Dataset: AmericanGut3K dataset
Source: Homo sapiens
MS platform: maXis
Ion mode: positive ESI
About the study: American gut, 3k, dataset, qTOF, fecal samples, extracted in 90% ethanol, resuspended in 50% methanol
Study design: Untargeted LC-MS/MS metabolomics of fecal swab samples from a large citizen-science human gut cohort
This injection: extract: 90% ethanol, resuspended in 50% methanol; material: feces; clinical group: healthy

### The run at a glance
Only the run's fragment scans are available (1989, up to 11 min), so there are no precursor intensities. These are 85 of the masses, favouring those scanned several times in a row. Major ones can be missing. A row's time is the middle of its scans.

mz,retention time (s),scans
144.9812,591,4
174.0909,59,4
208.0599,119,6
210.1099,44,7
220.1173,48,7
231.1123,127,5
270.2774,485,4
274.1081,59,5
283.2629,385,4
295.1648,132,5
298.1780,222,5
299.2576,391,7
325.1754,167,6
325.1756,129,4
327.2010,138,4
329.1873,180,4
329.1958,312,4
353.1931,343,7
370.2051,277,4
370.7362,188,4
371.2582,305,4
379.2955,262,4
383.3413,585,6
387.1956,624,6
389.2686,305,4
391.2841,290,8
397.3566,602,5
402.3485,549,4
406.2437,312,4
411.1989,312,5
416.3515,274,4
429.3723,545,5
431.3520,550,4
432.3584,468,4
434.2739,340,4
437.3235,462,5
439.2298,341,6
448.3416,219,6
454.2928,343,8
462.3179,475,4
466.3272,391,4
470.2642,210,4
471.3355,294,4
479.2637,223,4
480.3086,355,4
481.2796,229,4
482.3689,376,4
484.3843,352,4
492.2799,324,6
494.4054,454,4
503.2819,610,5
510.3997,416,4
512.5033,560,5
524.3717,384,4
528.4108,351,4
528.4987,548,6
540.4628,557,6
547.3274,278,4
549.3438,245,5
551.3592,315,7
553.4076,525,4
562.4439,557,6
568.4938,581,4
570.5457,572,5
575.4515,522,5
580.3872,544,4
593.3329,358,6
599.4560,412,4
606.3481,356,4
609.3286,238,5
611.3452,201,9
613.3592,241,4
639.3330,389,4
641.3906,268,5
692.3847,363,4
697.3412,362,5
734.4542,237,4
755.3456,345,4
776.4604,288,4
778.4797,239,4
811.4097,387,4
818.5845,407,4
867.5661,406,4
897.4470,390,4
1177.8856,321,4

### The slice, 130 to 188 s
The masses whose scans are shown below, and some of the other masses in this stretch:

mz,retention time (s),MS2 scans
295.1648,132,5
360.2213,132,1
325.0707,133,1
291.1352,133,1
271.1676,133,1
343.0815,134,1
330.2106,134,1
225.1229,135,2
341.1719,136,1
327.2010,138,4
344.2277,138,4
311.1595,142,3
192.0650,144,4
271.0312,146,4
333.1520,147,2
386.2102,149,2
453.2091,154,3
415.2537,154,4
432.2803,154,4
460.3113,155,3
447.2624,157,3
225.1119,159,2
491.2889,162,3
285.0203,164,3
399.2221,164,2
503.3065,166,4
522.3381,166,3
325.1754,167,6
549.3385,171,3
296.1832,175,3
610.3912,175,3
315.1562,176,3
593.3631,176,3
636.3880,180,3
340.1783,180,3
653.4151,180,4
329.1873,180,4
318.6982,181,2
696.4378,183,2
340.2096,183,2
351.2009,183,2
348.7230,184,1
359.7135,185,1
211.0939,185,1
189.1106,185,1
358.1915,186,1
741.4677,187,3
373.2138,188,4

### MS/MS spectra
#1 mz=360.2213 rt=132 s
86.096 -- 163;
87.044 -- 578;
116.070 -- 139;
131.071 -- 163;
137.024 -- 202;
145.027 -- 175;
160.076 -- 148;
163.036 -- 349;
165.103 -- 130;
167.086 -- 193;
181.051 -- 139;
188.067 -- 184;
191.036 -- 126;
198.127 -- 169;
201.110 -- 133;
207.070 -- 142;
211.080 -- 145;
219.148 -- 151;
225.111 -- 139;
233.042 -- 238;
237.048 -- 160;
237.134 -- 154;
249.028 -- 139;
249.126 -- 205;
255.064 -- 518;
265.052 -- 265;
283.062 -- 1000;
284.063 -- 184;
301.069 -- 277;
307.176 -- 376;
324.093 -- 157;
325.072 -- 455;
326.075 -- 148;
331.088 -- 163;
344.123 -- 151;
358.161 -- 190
By mass alone: 131.071 C6H11O3+, 116.070 C5H10NO2+, 87.044 C4H7O2+, 86.096 C5H12N+. No confident formula. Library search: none.

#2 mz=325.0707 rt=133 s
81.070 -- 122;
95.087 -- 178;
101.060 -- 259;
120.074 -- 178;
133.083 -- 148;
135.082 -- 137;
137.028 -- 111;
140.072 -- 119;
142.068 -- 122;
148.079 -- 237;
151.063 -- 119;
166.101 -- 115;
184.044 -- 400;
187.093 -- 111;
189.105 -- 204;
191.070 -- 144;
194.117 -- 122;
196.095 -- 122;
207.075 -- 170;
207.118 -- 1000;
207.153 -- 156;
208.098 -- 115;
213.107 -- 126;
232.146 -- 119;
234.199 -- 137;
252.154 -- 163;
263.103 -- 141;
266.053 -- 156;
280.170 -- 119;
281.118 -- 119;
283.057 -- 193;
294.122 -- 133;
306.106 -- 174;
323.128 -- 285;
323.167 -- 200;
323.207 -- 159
By mass alone: 101.060 C5H9O2+, 81.070 C6H9+. No confident formula. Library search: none.

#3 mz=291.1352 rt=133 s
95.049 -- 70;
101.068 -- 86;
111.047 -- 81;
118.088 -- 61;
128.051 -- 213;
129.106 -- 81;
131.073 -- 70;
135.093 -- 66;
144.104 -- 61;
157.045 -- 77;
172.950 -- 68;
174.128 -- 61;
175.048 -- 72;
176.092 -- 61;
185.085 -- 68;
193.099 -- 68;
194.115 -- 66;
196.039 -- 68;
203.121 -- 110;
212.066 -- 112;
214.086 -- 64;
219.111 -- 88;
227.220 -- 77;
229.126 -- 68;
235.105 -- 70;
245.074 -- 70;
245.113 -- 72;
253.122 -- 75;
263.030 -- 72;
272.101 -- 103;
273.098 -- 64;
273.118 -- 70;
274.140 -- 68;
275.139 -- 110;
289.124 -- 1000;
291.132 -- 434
Best ion formula, uncertain: C15H19N2O4+. This scan alone may not settle the call.

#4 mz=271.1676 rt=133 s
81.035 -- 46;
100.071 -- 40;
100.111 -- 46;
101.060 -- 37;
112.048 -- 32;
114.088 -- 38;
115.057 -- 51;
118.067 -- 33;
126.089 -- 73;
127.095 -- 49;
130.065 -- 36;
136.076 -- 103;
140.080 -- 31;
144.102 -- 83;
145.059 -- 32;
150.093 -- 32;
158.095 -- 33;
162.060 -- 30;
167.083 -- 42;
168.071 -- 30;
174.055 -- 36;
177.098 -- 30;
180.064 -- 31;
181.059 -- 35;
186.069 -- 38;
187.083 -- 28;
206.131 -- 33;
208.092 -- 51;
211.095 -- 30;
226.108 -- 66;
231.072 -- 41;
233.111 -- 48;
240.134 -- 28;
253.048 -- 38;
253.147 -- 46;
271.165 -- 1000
Neutral losses: C2H7N to 226.108. By mass alone: 101.060 C5H9O2+, 100.111 C6H14N+. No confident formula. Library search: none.

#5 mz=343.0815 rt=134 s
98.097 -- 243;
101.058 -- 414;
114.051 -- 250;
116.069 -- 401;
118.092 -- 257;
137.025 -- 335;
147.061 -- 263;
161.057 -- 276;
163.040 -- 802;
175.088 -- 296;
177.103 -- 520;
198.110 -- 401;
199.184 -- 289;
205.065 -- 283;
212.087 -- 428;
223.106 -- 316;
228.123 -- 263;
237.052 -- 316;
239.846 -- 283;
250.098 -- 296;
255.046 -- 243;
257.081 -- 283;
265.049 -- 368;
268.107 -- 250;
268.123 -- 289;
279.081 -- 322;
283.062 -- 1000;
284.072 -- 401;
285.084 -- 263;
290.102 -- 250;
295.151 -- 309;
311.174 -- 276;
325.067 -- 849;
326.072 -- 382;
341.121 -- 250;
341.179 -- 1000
Neutral losses: C3H2O3 to 257.081. By mass alone: 116.069 C5H10NO2+, 98.097 C6H12N+. No confident formula. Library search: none.

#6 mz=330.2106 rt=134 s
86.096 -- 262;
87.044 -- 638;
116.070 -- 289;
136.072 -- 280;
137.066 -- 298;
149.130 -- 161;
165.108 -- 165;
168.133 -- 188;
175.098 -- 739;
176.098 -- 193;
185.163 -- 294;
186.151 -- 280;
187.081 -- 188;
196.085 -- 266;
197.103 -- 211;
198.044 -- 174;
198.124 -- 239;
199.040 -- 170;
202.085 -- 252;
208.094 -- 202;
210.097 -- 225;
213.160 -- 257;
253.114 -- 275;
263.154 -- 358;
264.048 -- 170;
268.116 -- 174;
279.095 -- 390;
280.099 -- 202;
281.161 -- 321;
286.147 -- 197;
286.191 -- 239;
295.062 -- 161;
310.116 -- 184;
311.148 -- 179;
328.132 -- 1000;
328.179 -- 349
By mass alone: 116.070 C5H10NO2+, 87.044 C4H7O2+, 86.096 C5H12N+. No confident formula. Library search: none.

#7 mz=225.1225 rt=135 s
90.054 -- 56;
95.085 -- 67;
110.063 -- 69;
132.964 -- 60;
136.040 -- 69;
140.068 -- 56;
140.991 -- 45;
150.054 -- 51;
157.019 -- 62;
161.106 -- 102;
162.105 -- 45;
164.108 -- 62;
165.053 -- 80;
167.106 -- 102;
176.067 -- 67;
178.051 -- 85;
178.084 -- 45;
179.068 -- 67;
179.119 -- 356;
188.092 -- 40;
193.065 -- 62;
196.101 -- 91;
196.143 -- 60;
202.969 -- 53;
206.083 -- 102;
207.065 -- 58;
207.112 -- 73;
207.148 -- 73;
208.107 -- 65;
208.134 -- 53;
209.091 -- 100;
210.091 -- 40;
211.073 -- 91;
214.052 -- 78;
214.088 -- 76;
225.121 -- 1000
Best ion formula, uncertain: C11H17N2O3+. This scan alone may not settle the call.

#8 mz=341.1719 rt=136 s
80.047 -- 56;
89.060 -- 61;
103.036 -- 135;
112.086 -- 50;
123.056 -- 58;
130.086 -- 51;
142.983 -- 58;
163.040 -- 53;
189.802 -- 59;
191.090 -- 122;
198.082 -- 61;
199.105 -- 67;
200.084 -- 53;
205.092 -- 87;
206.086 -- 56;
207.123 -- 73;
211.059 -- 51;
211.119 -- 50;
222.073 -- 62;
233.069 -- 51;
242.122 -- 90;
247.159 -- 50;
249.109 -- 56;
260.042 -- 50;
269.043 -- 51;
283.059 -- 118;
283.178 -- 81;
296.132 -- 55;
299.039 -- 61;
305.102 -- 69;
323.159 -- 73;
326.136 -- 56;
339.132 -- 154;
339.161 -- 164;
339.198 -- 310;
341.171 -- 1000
Neutral losses: H2O to 323.159. By mass alone: 130.086 C6H12NO2+, 112.086 C5H10N3+, 89.060 C4H9O2+. No confident formula. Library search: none.

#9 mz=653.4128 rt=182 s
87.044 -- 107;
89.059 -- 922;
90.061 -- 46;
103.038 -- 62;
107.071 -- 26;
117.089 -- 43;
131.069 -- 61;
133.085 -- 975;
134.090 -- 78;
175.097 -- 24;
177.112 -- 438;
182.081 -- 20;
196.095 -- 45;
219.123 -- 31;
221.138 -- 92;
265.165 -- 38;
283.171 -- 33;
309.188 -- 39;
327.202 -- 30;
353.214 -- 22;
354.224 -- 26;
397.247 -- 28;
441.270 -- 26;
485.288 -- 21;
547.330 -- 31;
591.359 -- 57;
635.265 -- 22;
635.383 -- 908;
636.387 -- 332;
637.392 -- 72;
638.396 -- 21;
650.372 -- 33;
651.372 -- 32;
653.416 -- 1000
By mass alone: 103.038 C4H7O3+, 89.059 C4H9O2+, 87.044 C4H7O2+. No confident formula. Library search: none.

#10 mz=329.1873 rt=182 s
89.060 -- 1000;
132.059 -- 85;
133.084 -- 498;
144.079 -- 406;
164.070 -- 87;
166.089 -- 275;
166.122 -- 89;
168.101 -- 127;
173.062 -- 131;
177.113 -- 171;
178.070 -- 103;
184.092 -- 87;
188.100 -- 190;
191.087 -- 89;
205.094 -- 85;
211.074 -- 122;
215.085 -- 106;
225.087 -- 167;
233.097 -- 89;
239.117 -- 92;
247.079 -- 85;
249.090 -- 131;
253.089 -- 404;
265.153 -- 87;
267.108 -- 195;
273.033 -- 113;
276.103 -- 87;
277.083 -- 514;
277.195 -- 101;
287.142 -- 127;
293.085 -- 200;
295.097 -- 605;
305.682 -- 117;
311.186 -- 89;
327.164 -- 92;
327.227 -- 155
Best ion formula, uncertain: C19H25N2O3+. This scan alone may not settle the call. Much of the strong signal is not assigned to this ion.

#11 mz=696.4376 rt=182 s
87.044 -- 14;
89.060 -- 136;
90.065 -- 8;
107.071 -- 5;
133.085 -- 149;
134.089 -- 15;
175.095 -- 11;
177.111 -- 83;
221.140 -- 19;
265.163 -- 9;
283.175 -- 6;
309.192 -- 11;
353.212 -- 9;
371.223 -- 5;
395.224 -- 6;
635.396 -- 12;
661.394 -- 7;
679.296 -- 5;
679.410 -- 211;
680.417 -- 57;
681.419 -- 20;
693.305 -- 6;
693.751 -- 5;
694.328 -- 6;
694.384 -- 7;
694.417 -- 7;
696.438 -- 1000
Likely HO-PEG15-OH, OCCOCCOCCOCCOCCOCCOCCOCCOCCOCCOCCOCCOCCOCCOCCO (C30H62O16, [M+NH4]+). Class: Organooxygen compounds.
Peak formulas, by exact mass:
  87.044 = C4H7O2+
  89.060 = C4H9O2+
  133.085 = C6H13O3+
  175.095 = C8H15O4+
  177.111 = C8H17O4+
  265.163 = C12H25O6+
  679.410 = C30H63O16+
  696.438 = precursor
Candidates for C30H62O16 [M+NH4]+, with the chance of each:
  HO-PEG15-OH, OCCOCCOCCOCCOCCOCCOCCOCCOCCOCCOCCOCCOCCOCCOCCO (0.75)
  other (0.25)

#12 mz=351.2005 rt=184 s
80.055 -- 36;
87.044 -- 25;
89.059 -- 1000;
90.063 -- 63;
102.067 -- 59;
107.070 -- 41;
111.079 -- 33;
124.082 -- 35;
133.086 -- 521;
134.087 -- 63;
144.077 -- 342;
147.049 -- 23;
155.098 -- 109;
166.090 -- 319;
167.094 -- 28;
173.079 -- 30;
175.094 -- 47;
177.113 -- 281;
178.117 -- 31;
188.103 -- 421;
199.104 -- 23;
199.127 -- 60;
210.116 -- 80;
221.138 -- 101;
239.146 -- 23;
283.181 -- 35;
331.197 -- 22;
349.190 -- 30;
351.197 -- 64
Ion C16H31O8+, likely [M+H]+ of C16H30O8; structure open. This scan alone may not settle the call.
Peak formulas, by exact mass:
  89.059 = C4H9O2+
  107.070 = C4H11O3+
  133.086 = C6H13O3+
  177.113 = C8H17O4+
  221.138 = C10H21O5+
  351.197 = precursor

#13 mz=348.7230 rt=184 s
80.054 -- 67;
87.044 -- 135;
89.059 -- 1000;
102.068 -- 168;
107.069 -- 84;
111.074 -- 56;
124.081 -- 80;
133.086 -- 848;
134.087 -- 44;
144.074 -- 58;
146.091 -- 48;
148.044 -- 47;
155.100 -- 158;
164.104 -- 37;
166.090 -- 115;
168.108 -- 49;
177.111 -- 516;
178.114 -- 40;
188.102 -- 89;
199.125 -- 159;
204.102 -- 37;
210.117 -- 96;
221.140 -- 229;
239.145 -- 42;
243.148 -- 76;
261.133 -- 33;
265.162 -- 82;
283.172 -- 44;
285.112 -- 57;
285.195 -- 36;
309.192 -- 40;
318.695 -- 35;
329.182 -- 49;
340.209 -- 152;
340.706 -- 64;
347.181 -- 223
By mass alone: 133.086 C6H13O3+, 107.069 C4H11O3+, 89.059 C4H9O2+, 87.044 C4H7O2+. No confident formula. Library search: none.

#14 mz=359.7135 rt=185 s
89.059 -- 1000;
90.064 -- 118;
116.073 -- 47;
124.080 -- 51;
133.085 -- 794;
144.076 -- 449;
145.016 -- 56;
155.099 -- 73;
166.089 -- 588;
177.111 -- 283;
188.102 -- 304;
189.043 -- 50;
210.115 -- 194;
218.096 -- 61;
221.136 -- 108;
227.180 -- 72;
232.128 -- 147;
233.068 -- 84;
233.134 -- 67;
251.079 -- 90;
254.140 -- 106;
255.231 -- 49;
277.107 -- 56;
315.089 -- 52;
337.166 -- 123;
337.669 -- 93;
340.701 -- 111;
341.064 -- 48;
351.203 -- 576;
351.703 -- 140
By mass alone: 144.076 C5H10N3O2+, 89.059 C4H9O2+. No confident formula. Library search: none.

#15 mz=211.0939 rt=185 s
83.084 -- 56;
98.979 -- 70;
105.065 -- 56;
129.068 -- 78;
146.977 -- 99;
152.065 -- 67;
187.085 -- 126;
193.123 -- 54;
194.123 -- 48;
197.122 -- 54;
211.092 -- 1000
Composition C9H16NaO4+; not identified further. Another ion of the same compound would help confirm this.

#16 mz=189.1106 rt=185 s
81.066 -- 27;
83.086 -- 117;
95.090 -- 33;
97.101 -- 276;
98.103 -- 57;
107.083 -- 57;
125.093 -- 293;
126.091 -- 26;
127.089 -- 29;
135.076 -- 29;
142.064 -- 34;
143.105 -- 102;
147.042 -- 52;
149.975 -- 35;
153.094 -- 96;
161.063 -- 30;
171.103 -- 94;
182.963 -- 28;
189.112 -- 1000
Neutral losses: CH2O2 to 143.105, CH2O2 + H2O to 125.093. By mass alone: 142.064 C10H8N+, 126.091 C7H12NO+, 97.101 C7H13+, 83.086 C6H11+. No confident formula. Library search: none.

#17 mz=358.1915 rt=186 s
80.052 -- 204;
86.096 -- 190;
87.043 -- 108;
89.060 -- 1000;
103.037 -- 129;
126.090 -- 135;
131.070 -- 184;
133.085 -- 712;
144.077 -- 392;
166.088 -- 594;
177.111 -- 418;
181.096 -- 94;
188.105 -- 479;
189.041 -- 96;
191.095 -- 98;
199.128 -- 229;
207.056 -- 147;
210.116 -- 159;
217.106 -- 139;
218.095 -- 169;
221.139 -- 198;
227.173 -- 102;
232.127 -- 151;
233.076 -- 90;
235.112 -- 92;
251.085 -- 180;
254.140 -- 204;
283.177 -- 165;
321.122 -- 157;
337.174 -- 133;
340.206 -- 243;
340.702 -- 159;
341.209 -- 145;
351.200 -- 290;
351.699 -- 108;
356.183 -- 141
By mass alone: 131.070 C6H11O3+, 89.060 C4H9O2+, 87.043 C4H7O2+, 86.096 C5H12N+. No confident formula. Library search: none.

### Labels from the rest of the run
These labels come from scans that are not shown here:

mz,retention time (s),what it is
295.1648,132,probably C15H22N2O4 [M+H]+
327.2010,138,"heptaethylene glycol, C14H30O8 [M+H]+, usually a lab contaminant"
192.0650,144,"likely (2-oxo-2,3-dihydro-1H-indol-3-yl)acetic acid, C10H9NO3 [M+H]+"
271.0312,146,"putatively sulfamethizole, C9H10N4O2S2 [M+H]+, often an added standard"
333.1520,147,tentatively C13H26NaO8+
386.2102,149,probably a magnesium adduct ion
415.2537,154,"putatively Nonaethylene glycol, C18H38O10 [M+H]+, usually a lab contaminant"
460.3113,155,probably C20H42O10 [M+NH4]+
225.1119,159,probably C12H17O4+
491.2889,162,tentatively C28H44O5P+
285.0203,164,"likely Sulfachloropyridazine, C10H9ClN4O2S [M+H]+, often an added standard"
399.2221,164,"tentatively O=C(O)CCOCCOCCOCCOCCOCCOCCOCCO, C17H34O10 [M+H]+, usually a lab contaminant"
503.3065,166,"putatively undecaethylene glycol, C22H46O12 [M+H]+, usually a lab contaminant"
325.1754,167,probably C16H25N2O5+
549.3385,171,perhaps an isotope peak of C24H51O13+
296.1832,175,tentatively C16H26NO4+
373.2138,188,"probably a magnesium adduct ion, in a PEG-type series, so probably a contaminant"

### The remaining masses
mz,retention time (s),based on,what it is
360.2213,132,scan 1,unknown
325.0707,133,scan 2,unknown
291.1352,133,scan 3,tentatively C15H19N2O4+
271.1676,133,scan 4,unknown
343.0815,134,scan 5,unknown
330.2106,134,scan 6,unknown
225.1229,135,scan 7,tentatively C11H17N2O3+
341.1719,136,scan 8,unknown
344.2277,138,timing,"probably [M+NH4]+ of the molecule that gives 327.2010 (heptaethylene glycol), usually a lab contaminant"
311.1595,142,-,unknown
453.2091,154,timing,"probably [M+K]+ of the molecule that gives 415.2537 (putatively Nonaethylene glycol), usually a lab contaminant"
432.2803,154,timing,"probably [M+NH4]+ of the molecule that gives 415.2537 (putatively Nonaethylene glycol), usually a lab contaminant"
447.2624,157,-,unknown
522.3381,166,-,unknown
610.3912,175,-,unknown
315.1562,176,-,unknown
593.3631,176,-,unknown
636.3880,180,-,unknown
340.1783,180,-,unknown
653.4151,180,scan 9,unknown
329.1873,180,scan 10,tentatively C19H25N2O3+ (the spectrum may be mixed)
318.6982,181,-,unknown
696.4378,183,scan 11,"likely HO-PEG15-OH, C30H62O16 [M+NH4]+, usually a lab contaminant"
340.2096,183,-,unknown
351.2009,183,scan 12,"probably C16H30O8 [M+H]+, in a PEG-type series, so probably a contaminant"
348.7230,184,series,"probably a PEG-type polymer or detergent, in a series 44.026 Da apart in neutral mass"
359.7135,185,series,"probably a PEG-type polymer or detergent, in a series 44.026 Da apart in neutral mass"
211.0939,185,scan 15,probably C9H16NaO4+
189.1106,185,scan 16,unknown
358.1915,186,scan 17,unknown
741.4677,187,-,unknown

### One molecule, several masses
- At 138 s, 2 masses probably come from one molecule, heptaethylene glycol (C14H30O8), usually a lab contaminant: 327.2010 [M+H]+ and 344.2277 [M+NH4]+.
- At 154 s, 3 masses probably come from one molecule, putatively Nonaethylene glycol (C18H38O10), usually a lab contaminant: 415.2537 [M+H]+, 432.2803 [M+NH4]+ and 453.2091 [M+K]+.